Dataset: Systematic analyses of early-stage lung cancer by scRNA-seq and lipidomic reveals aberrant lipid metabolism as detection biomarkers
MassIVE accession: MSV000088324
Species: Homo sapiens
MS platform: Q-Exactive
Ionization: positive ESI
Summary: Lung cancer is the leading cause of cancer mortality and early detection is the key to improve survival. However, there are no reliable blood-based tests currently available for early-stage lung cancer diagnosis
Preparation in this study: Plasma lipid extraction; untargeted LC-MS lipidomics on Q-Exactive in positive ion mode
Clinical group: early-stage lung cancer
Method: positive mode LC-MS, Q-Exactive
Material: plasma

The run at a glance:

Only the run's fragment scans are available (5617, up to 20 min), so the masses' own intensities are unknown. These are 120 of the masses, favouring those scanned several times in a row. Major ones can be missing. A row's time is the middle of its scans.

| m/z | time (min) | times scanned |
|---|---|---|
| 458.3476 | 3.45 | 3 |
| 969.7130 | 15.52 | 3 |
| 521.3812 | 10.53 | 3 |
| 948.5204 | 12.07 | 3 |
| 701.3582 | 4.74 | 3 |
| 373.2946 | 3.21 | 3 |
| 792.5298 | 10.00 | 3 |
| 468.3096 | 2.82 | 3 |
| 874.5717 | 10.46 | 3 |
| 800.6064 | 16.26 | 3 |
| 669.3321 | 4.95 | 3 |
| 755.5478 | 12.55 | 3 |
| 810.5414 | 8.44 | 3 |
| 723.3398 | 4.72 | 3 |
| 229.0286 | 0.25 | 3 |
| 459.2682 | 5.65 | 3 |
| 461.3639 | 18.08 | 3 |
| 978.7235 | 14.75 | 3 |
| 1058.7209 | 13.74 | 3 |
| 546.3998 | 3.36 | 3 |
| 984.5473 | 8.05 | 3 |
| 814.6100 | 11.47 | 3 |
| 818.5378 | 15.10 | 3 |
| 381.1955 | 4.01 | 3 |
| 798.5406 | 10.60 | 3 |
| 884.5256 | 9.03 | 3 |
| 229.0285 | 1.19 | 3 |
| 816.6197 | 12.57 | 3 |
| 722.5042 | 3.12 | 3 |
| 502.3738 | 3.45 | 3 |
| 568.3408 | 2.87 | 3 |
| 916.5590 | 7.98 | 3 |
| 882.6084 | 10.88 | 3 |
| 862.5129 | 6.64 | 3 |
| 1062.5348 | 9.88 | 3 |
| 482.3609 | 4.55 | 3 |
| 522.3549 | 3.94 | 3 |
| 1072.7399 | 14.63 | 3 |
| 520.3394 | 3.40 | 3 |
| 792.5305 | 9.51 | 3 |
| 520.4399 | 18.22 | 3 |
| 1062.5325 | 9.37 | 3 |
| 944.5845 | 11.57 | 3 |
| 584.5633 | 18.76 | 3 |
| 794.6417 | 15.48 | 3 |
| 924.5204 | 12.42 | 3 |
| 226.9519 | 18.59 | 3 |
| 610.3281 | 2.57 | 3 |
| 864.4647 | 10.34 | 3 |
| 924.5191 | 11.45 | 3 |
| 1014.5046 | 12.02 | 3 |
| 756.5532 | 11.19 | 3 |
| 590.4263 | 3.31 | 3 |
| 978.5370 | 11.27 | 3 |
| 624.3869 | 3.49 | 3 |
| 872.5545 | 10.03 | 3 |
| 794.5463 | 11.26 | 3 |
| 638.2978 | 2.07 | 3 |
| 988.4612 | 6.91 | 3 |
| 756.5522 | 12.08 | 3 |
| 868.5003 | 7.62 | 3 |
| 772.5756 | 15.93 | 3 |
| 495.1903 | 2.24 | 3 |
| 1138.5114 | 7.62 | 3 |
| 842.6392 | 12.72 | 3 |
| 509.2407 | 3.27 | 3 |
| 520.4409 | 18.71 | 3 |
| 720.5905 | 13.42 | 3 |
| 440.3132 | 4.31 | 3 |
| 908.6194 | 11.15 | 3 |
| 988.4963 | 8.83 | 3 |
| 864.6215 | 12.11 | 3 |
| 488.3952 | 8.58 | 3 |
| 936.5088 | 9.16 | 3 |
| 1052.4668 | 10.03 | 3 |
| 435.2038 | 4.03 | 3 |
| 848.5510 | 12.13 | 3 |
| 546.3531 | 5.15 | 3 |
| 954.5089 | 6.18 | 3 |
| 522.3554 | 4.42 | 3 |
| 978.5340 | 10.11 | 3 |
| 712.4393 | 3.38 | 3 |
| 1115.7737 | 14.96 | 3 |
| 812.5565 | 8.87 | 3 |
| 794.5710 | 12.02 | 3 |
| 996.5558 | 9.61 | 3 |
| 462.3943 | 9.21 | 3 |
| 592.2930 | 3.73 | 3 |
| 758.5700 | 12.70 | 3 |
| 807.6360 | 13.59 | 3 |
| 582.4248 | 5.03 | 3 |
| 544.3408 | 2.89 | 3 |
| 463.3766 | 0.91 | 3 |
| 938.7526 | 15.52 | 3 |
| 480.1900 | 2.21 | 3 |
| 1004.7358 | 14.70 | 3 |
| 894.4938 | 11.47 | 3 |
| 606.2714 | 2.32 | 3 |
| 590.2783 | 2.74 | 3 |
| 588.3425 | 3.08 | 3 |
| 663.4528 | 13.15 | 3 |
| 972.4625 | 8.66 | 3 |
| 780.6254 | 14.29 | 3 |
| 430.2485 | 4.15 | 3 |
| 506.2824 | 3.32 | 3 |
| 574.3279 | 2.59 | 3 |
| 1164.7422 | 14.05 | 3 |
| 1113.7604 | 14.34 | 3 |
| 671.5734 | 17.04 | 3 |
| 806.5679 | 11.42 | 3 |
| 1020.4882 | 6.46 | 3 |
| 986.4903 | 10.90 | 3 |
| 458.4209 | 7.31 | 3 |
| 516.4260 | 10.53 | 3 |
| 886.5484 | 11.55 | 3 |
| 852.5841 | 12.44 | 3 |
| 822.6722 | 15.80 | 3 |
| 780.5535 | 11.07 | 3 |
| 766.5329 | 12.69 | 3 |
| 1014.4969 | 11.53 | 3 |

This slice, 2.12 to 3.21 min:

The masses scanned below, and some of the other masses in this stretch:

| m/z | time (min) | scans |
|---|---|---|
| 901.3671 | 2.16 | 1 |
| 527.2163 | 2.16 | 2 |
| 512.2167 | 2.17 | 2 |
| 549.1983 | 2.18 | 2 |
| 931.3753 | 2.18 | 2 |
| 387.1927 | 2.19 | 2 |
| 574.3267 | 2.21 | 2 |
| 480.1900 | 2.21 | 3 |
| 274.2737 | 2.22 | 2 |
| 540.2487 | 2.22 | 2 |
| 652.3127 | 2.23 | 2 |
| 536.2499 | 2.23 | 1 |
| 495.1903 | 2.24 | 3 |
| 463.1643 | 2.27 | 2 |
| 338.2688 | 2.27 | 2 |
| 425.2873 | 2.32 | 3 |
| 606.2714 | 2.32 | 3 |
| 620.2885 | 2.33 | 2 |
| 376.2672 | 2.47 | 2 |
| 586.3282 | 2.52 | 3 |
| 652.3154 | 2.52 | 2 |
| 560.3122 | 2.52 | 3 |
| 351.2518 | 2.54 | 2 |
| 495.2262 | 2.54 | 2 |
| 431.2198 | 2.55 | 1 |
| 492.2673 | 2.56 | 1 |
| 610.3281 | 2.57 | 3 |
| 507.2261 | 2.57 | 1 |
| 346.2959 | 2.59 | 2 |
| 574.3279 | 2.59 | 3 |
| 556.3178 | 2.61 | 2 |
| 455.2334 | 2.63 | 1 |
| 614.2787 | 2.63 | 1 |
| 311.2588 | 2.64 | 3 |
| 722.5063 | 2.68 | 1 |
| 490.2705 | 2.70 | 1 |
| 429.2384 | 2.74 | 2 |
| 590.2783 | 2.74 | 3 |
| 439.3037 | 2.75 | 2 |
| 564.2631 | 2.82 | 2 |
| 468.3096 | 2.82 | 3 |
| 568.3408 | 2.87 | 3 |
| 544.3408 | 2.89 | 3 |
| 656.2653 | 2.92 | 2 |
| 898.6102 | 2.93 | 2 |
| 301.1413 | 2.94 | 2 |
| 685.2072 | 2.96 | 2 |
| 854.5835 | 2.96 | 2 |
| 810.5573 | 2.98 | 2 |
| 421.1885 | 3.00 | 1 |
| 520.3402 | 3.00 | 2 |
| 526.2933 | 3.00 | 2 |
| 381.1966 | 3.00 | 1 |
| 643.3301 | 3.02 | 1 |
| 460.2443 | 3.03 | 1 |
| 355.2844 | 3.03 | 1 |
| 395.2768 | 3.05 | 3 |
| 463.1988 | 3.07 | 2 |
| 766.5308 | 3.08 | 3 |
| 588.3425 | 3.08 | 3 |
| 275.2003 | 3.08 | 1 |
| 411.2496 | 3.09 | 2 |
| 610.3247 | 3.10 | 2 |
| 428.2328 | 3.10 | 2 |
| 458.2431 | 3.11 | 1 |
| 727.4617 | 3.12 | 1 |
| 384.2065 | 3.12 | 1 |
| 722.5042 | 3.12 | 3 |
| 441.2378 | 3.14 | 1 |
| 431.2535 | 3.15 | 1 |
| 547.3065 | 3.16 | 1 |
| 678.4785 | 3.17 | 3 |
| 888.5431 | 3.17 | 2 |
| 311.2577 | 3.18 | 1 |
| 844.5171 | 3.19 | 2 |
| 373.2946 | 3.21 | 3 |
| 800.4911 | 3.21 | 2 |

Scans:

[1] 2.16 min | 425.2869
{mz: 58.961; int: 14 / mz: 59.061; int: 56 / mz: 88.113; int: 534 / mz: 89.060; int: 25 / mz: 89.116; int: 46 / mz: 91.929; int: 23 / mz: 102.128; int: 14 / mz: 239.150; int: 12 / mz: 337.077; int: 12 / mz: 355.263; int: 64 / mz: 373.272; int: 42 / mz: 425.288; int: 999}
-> By mass alone: 88.113 C5H14N+, 59.061 C2H7N2+. Formula: undetermined. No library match.

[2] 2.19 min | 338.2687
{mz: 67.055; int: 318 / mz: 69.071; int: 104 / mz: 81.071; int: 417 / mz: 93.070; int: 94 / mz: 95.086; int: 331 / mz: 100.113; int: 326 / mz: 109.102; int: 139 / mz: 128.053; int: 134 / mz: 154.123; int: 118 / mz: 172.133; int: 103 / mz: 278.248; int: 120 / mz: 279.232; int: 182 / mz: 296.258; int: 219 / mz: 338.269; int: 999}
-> The ion is C20H36NO3+. Confidence 1.00.
Peaks:
  67.055 C5H7+
  69.071 C5H9+
  81.071 C6H9+
  93.070 C7H9+
  95.086 C7H11+
  100.113 C6H14N+
  109.102 C8H13+
  154.123 C9H16NO+ (C11H20O2 lost)
  172.133 C9H18NO2+ (C11H18O lost)
  278.248 C18H32NO+ (C2H4O2 lost)
  279.232 C18H31O2+ (C2H5NO lost)
  296.258 C18H34NO2+ (C2H2O lost)
  338.269 C20H36NO3+ precursor

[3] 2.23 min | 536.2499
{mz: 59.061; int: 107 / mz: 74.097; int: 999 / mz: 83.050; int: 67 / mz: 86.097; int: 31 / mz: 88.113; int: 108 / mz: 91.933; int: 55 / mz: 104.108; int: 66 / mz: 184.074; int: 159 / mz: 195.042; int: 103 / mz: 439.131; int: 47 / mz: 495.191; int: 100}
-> By mass alone: 104.108 C5H14NO+, 88.113 C5H14N+, 74.097 C4H12N+, 59.061 C2H7N2+. Formula: undetermined. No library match.

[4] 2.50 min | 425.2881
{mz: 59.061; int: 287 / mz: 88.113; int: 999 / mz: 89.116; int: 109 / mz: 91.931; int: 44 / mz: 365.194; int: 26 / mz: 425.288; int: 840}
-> By mass alone: 88.113 C5H14N+, 59.061 C2H7N2+. Formula: undetermined. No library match.

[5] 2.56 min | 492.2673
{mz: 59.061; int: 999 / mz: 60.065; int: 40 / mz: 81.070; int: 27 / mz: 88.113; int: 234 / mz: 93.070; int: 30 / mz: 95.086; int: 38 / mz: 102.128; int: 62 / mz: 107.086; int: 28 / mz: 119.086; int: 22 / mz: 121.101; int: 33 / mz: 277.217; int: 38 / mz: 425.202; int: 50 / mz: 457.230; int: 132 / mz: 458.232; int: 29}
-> Neutral losses: H2O + NH3 to 457.230. By mass alone: 102.128 C6H16N+, 88.113 C5H14N+, 59.061 C2H7N2+. Formula: undetermined. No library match.

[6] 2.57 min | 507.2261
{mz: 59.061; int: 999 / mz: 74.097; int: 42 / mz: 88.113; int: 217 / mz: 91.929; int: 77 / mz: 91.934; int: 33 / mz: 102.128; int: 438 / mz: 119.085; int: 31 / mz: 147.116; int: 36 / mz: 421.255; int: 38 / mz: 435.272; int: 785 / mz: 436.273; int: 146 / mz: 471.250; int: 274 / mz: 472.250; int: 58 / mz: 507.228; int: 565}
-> Neutral losses: HCl to 471.250. By mass alone: 102.128 C6H16N+, 88.113 C5H14N+, 59.061 C2H7N2+. Formula: undetermined. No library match.

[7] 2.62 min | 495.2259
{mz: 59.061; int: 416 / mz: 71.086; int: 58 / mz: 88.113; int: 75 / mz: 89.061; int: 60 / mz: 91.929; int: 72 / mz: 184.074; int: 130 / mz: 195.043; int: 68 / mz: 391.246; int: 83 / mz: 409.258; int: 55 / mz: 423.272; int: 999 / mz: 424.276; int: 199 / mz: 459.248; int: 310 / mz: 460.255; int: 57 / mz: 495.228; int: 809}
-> By mass alone: 89.061 C4H9O2+, 88.113 C5H14N+, 71.086 C5H11+, 59.061 C2H7N2+. Formula: undetermined. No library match.

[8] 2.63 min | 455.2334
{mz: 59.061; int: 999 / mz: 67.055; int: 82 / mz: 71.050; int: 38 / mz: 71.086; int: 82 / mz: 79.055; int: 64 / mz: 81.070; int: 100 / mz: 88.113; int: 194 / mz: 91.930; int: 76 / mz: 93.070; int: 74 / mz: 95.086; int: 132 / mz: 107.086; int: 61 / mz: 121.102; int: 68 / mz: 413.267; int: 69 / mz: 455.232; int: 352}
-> By mass alone: 121.102 C9H13+, 107.086 C8H11+, 95.086 C7H11+, 93.070 C7H9+, 88.113 C5H14N+, 81.070 C6H9+, 79.055 C6H7+, 71.086 C5H11+, 67.055 C5H7+, 59.061 C2H7N2+. Tentative formulas, best first: C29H31N2O3+ 0.10. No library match.

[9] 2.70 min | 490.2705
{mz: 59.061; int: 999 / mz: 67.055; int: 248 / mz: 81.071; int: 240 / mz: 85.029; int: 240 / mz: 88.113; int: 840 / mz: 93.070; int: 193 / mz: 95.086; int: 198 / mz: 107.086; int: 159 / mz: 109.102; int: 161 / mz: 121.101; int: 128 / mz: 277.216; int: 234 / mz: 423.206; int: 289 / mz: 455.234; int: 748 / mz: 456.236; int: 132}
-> Neutral losses: H2O + NH3 to 455.234. By mass alone: 121.101 C9H13+, 109.102 C8H13+, 107.086 C8H11+, 95.086 C7H11+, 93.070 C7H9+, 88.113 C5H14N+, 85.029 C4H5O2+, 81.071 C6H9+, 67.055 C5H7+, 59.061 C2H7N2+. Tentative formulas, best first: C29H36N3O4+ 0.09. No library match.

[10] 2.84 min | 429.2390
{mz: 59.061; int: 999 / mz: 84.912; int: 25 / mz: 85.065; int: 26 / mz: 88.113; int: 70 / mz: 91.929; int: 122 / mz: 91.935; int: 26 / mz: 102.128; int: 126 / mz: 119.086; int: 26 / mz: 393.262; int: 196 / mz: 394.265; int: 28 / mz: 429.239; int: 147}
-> By mass alone: 102.128 C6H16N+, 88.113 C5H14N+, 59.061 C2H7N2+. Tentative formulas, best first: C24H33N2O5+ 0.18. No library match.

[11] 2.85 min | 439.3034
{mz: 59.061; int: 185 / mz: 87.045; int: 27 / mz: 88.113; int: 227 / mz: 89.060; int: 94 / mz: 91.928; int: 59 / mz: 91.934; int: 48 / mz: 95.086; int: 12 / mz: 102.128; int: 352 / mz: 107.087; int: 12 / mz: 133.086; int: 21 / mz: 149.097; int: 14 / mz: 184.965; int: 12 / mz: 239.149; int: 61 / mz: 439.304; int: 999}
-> By mass alone: 102.128 C6H16N+, 89.060 C4H9O2+, 88.113 C5H14N+, 87.045 C4H7O2+, 59.061 C2H7N2+. Possible markers: 89.060 (polyethylene glycol unit). Formula: undetermined. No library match.

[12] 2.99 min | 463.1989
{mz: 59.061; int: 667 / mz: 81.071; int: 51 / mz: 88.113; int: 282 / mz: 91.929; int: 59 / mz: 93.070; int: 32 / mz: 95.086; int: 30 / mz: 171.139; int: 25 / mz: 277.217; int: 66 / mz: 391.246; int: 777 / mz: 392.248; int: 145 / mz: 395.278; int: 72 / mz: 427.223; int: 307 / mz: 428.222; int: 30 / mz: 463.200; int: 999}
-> Neutral losses: HCl to 427.223. By mass alone: 88.113 C5H14N+, 81.071 C6H9+, 59.061 C2H7N2+. Formula: undetermined. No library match.

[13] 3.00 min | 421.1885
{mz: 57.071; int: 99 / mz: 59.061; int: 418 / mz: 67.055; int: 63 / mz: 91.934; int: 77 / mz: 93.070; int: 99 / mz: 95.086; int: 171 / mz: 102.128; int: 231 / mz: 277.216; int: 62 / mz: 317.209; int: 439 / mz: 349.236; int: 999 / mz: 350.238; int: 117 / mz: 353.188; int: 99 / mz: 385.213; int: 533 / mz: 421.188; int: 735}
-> Neutral losses: HCl to 385.213. By mass alone: 102.128 C6H16N+, 95.086 C7H11+, 93.070 C7H9+, 67.055 C5H7+, 59.061 C2H7N2+, 57.071 C4H9+. Formula: undetermined. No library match.

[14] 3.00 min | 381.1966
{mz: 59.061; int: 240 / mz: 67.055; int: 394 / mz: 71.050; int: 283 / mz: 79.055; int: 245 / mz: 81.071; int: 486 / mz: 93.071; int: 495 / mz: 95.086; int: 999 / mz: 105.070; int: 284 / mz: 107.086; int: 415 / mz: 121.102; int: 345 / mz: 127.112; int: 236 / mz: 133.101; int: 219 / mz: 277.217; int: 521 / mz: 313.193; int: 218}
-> By mass alone: 133.101 C10H13+, 121.102 C9H13+, 107.086 C8H11+, 105.070 C8H9+, 95.086 C7H11+, 93.071 C7H9+, 81.071 C6H9+, 79.055 C6H7+, 67.055 C5H7+, 59.061 C2H7N2+. Formula: undetermined. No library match.

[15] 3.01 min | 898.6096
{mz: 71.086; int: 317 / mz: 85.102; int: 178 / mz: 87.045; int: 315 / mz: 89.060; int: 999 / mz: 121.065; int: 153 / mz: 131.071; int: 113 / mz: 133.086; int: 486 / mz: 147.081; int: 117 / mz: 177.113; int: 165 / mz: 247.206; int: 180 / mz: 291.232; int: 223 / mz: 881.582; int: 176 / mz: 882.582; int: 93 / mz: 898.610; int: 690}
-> Tentatively CCCCCCCCCc1ccc(OCCOCCOCCOCCOCCOCCOCCOCCOCCOCCOCCOCCOCCOCCOCCO)cc1 or a related isomer (C45H84O16, [M+NH4]+). Confidence 0.52.
Chance of each structure for C45H84O16 [M+NH4]+:
  0.39 CCCCCCCCCc1ccc(OCCOCCOCCOCCOCCOCCOCCOCCOCCOCCOCCOCCOCCOCCOCCO)cc1
  0.04 CCC(C)CCC(CC)c1ccc(OCCOCCOCCOCCOCCOCCOCCOCCOCCOCCOCCOCCOCCOCCOCCO)cc1
  0.57 none of these
Peaks:
  71.086 C5H11+
  85.102 C6H13+
  87.045 C4H7O2+
  89.060 C4H9O2+
  121.065 C8H9O+
  131.071 C6H11O3+
  133.086 C6H13O3+
  147.081 C10H11O+
  177.113 C8H17O4+
  247.206 C17H27O+
  291.232 C19H31O2+
  881.582 C45H85O16+ (NH3 lost)
  882.582 C44H84NO16+ (CH4 lost)
  898.610 C45H88NO16+ precursor

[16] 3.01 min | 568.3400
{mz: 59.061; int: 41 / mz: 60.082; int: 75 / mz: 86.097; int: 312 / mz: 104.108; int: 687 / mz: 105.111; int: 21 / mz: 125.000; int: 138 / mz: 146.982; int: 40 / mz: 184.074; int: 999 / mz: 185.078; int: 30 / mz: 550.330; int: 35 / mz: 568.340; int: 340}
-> Tentatively the lipid LPC 22:6 (C30H50NO7P, [M+H]+). Confidence 0.56.
Peaks:
  60.082 C3H10N+
  86.097 C5H12N+
  104.108 C5H14NO+
  125.000 C2H6O4P+
  568.340 C30H51NO7P+ precursor

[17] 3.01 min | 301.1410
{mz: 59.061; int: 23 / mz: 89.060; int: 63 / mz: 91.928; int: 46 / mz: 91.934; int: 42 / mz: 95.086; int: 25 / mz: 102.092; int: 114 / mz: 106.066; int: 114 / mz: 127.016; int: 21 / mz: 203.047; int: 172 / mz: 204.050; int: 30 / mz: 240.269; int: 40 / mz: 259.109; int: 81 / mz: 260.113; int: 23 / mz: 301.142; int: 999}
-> Best ion formula, uncertain: C13H21N2O6+. The call may need more than this one scan. Confidence 0.65.
Peaks:
  59.061 C2H7N2+
  89.060 C4H9O2+
  95.086 C7H11+
  102.092 C5H12NO+ (C8H9NO5 lost)
  106.066 C7H8N+ (C6H13NO6 lost)
  203.047 C10H7N2O3+
  301.142 C13H21N2O6+ precursor

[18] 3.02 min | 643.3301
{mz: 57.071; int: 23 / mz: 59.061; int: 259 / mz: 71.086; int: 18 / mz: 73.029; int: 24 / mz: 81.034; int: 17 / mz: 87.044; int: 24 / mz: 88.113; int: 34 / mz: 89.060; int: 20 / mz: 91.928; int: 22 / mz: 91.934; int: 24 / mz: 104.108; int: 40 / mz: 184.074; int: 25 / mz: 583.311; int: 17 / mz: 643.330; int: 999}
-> The ion is C30H52NaO13+. Another ion of the same compound would help confirm this.

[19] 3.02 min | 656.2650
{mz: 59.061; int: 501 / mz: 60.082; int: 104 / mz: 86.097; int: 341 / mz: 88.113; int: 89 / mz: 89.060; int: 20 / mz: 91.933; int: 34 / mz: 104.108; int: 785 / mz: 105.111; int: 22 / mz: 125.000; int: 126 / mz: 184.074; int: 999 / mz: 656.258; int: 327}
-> By mass alone: 104.108 C5H14NO+, 88.113 C5H14N+, 86.097 C5H12N+, 60.082 C3H10N+, 59.061 C2H7N2+. Possible markers: 104.108 (choline). Formula: undetermined. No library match.

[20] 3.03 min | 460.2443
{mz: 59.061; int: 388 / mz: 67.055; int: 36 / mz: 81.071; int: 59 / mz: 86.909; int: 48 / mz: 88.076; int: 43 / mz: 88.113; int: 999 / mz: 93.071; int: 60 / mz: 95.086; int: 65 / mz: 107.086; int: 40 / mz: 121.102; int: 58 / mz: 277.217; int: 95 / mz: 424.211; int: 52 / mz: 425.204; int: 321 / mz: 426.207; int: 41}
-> By mass alone: 121.102 C9H13+, 95.086 C7H11+, 93.071 C7H9+, 88.113 C5H14N+, 81.071 C6H9+, 59.061 C2H7N2+. Formula: undetermined. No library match.

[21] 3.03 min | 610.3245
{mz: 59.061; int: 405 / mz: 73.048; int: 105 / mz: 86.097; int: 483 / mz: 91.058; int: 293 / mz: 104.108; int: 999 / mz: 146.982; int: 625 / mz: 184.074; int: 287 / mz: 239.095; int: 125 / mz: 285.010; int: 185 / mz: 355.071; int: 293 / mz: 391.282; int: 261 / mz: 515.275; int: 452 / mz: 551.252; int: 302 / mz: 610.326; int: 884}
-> Neutral losses: C3H9N to 551.252. By mass alone: 104.108 C5H14NO+, 86.097 C5H12N+, 59.061 C2H7N2+. Possible markers: 104.108 (choline). Formula: undetermined. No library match.

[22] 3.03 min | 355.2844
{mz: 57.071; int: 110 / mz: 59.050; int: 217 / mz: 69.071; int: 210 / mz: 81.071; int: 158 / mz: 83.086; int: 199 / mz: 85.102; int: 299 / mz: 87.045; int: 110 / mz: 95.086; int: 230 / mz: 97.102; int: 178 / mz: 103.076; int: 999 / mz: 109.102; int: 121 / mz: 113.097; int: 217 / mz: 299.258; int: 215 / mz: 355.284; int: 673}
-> Tentative formulas, best first: C21H39O4+ 0.80. The first would be C21H38O4 as [M+H]+. Under C21H39O4+: fragments: 299.258 C18H35O3+, 113.097 C7H13O+, 109.102 C8H13+, 103.076 C5H11O2+, 97.102 C7H13+, 95.086 C7H11+, 87.045 C4H7O2+, 85.102 C6H13+, 83.086 C6H11+, 81.071 C6H9+, 69.071 C5H9+, 59.050 C3H7O+, 57.071 C4H9+. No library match. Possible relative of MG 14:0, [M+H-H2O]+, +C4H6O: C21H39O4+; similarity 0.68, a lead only.

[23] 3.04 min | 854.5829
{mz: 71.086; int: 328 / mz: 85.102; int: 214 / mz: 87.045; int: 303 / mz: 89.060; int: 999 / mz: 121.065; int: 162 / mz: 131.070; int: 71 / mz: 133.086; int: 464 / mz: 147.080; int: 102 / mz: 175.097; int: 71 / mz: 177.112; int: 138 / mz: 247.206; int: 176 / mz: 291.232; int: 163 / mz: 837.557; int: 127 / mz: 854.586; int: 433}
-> Tentatively CCCCCCCCCc1ccc(OCCOCCOCCOCCOCCOCCOCCOCCOCCOCCOCCOCCOCCOCCO)cc1 or a related isomer (C43H80O15, [M+NH4]+). Confidence 0.52.
Chance of each structure for C43H80O15 [M+NH4]+:
  0.33 CCCCCCCCCc1ccc(OCCOCCOCCOCCOCCOCCOCCOCCOCCOCCOCCOCCOCCOCCO)cc1
  0.06 CCC(C)CCC(CC)c1ccc(OCCOCCOCCOCCOCCOCCOCCOCCOCCOCCOCCOCCOCCOCCO)cc1
  0.04 CCCCCCC(C)(C)c1ccc(OCCOCCOCCOCCOCCOCCOCCOCCOCCOCCOCCOCCOCCOCCO)cc1
  0.57 none of these
Peaks:
  71.086 C5H11+
  85.102 C6H13+
  87.045 C4H7O2+
  89.060 C4H9O2+
  121.065 C8H9O+
  131.070 C6H11O3+
  133.086 C6H13O3+
  147.080 C10H11O+
  175.097 C8H15O4+
  177.112 C8H17O4+
  247.206 C17H27O+
  291.232 C19H31O2+
  837.557 C43H81O15+ (NH3 lost)
  854.586 C43H84NO15+ precursor

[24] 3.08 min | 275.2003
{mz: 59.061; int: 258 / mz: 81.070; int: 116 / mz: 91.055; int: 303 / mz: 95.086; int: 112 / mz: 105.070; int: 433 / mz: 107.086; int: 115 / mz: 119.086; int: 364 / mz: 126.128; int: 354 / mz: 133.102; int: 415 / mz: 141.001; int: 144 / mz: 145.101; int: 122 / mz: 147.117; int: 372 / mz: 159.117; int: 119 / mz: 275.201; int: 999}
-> The ion is C18H27O2+. Confidence 1.00. Likely class: Fatty Acyls. May be an in-source fragment.
Peaks:
  81.070 C6H9+ (C12H18O2 lost)
  91.055 C7H7+ (C11H20O2 lost)
  95.086 C7H11+ (C11H16O2 lost)
  105.070 C8H9+ (C10H18O2 lost)
  107.086 C8H11+ (C10H16O2 lost)
  119.086 C9H11+ (C9H16O2 lost)
  133.102 C10H13+ (C8H14O2 lost)
  145.101 C11H13+ (C7H14O2 lost)
  147.117 C11H15+ (C7H12O2 lost)
  159.117 C12H15+ (C6H12O2 lost)
  275.201 C18H27O2+ precursor

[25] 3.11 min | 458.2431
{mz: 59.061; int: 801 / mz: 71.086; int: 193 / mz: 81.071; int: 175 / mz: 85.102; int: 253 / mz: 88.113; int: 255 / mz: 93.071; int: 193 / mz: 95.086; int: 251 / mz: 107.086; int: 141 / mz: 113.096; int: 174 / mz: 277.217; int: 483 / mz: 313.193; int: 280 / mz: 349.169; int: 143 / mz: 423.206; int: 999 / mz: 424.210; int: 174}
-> Neutral losses: H2O + NH3 to 423.206. By mass alone: 107.086 C8H11+, 95.086 C7H11+, 93.071 C7H9+, 88.113 C5H14N+, 85.102 C6H13+, 81.071 C6H9+, 71.086 C5H11+, 59.061 C2H7N2+. Tentative formulas, best first: C28H32N3O3+ 0.45; C20H36N5O5S+ 0.14. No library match.

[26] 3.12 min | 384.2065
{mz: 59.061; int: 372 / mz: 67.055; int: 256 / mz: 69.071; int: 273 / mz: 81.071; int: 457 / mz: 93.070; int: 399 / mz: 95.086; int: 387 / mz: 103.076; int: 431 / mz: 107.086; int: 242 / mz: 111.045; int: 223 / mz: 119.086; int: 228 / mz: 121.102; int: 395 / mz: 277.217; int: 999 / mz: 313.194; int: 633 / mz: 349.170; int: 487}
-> Best ion formula, uncertain: C18H36Cl2NO3+. Confidence 0.59.
Peaks:
  67.055 C5H7+
  69.071 C5H9+
  81.071 C6H9+
  93.070 C7H9+
  95.086 C7H11+
  103.076 C5H11O2+
  107.086 C8H11+
  111.045 C6H7O2+
  119.086 C9H11+
  121.102 C9H13+
  349.170 C18H31Cl2O2+ (H2O + NH3 lost)

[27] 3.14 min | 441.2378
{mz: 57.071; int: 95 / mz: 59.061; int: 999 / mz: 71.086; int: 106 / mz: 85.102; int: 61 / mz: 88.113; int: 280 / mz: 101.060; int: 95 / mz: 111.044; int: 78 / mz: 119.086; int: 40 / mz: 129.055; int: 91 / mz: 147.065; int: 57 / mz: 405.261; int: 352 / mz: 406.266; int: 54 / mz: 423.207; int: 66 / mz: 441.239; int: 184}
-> Neutral losses: HCl to 405.261. By mass alone: 88.113 C5H14N+, 85.102 C6H13+, 71.086 C5H11+, 59.061 C2H7N2+, 57.071 C4H9+. Formula: undetermined. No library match.

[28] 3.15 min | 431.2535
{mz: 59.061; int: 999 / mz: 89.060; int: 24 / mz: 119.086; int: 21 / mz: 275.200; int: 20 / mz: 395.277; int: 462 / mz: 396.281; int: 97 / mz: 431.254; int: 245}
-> Neutral losses: HCl to 395.277. By mass alone: 59.061 C2H7N2+. Formula: undetermined. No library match.

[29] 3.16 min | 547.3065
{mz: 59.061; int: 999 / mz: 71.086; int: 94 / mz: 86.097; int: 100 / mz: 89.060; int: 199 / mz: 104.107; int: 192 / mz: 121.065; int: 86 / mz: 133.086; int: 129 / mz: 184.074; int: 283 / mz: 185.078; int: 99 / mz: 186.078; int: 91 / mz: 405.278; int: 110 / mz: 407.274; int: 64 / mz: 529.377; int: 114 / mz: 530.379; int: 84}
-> By mass alone: 104.107 C5H14NO+, 89.060 C4H9O2+, 86.097 C5H12N+, 71.086 C5H11+, 59.061 C2H7N2+. Possible markers: 104.107 (choline), 89.060 (polyethylene glycol unit). Formula: undetermined. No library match.

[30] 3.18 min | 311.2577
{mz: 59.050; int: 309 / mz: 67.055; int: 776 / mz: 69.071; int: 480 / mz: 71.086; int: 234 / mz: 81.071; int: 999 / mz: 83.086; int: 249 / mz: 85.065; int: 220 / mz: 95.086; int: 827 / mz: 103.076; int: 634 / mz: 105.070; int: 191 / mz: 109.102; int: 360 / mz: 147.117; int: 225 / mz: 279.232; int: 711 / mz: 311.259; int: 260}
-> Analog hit: FA 18:3 methyl ester | [M+H]+ | delta +18.0106 | +H2O. Ion formula C19H35O3+. Treat the relationship as a lead only.
Peaks:
  67.055 C5H7+
  69.071 C5H9+
  71.086 C5H11+
  81.071 C6H9+
  83.086 C6H11+
  85.065 C5H9O+
  95.086 C7H11+
  103.076 C5H11O2+
  105.070 C8H9+
  109.102 C8H13+
  147.117 C11H15+
  279.232 C18H31O2+ (CH4O lost)
  311.259 C19H35O3+ precursor

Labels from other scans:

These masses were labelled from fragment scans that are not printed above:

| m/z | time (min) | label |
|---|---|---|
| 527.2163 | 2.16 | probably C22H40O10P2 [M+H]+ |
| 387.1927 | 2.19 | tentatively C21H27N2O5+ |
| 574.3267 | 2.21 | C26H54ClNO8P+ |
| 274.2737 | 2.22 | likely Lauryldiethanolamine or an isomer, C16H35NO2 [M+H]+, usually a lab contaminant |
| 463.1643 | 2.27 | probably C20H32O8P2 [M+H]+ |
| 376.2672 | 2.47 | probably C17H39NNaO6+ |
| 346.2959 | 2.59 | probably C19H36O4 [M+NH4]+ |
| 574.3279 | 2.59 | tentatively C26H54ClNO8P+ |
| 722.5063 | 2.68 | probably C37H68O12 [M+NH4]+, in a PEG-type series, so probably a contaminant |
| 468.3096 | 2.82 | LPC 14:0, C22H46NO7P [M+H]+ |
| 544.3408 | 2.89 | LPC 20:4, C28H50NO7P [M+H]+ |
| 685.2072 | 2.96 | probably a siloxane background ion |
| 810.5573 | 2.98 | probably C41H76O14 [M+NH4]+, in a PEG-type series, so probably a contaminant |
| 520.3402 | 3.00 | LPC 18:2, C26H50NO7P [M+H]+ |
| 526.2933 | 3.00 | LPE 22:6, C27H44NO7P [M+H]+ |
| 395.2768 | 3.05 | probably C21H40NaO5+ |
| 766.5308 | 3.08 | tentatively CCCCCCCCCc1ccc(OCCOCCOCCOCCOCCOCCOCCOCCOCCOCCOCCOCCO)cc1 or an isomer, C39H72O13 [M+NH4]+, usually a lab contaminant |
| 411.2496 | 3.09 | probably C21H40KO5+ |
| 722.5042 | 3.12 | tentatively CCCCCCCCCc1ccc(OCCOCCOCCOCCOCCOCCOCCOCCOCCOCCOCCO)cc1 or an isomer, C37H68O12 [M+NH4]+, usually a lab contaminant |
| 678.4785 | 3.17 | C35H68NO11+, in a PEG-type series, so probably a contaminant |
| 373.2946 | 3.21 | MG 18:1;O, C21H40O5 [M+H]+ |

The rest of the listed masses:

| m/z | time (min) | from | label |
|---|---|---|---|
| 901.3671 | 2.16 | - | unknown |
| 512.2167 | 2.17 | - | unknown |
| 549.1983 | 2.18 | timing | probably [M+Na]+ of the molecule that gives 527.2163 (C22H40O10P2) |
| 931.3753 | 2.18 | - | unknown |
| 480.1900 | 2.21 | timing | probably [M+NH4]+ of the molecule that gives 463.1643 (C20H32O8P2) |
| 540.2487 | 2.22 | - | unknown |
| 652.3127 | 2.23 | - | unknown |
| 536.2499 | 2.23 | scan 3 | unknown |
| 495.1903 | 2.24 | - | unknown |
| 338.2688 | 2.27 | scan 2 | C20H36NO3+ |
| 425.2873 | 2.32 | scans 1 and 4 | unknown |
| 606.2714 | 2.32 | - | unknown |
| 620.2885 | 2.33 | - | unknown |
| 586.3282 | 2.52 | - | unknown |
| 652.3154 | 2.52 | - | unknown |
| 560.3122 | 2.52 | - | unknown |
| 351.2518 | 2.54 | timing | probably [M+Na]+ of the molecule that gives 346.2959 (C19H36O4) |
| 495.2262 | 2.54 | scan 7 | unknown |
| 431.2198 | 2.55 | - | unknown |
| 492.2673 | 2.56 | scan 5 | unknown |
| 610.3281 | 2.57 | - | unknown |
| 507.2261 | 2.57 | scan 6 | unknown |
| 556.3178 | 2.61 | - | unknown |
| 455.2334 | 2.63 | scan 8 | unknown |
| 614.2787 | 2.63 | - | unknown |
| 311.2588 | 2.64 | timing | probably [M+H-H2O]+ of the molecule that gives 346.2959 (C19H36O4) |
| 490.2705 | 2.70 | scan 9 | unknown |
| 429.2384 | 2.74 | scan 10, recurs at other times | unknown (perhaps background, or a peak's tail) |
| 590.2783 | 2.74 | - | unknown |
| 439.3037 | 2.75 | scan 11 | unknown |
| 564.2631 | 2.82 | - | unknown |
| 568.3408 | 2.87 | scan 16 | tentatively LPC 22:6, C30H50NO7P [M+H]+ |
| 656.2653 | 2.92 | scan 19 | unknown |
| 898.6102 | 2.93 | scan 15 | tentatively CCCCCCCCCc1ccc(OCCOCCOCCOCCOCCOCCOCCOCCOCCOCCOCCOCCOCCOCCOCCO)cc1 or an isomer, C45H84O16 [M+NH4]+, usually a lab contaminant |
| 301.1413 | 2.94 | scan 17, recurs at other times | tentatively C13H21N2O6+ (perhaps background, or a peak's tail) |
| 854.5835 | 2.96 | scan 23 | tentatively CCCCCCCCCc1ccc(OCCOCCOCCOCCOCCOCCOCCOCCOCCOCCOCCOCCOCCOCCO)cc1 or an isomer, C43H80O15 [M+NH4]+, usually a lab contaminant |
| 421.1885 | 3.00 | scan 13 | unknown |
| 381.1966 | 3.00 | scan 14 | unknown |
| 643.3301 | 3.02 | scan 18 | probably C30H52NaO13+ |
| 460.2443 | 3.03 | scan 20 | unknown |
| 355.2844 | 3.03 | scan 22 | unknown |
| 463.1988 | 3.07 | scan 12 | unknown |
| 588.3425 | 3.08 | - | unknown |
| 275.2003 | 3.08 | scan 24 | C18H27O2+ |
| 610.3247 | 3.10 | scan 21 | unknown |
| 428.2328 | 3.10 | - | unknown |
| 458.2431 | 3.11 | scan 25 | unknown |
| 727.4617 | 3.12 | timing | probably [M+Na]+ of the molecule that gives 722.5042 (C37H68O12), usually a lab contaminant |
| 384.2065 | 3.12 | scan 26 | tentatively C18H36Cl2NO3+ |
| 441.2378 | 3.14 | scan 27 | unknown |
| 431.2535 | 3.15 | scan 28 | unknown |
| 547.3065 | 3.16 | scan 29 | unknown |
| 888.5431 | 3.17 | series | probably an ethoxylated polymer, in a series 44.026 Da apart in neutral mass |
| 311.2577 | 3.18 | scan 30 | C19H35O3+ |
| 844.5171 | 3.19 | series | probably an ethoxylated polymer, in a series 44.026 Da apart in neutral mass |
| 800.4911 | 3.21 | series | probably an ethoxylated polymer, in a series 44.026 Da apart in neutral mass |

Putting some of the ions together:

- At 2.16 min, 2 masses probably come from one molecule, C22H40O10P2: 527.2163 [M+H]+ and 549.1983 [M+Na]+.
- At 2.27 min, 2 masses probably come from one molecule, C20H32O8P2: 463.1643 [M+H]+ and 480.1900 [M+NH4]+.
- At 2.59 min, 3 masses probably come from one molecule, C19H36O4: 346.2959 [M+NH4]+, 351.2518 [M+Na]+ and 311.2588 [M+H-H2O]+.
- At 3.12 min, 2 masses probably come from one molecule, tentatively CCCCCCCCCc1ccc(OCCOCCOCCOCCOCCOCCOCCOCCOCCOCCOCCO)cc1 or an isomer (C37H68O12), usually a lab contaminant: 722.5042 [M+NH4]+ and 727.4617 [M+Na]+.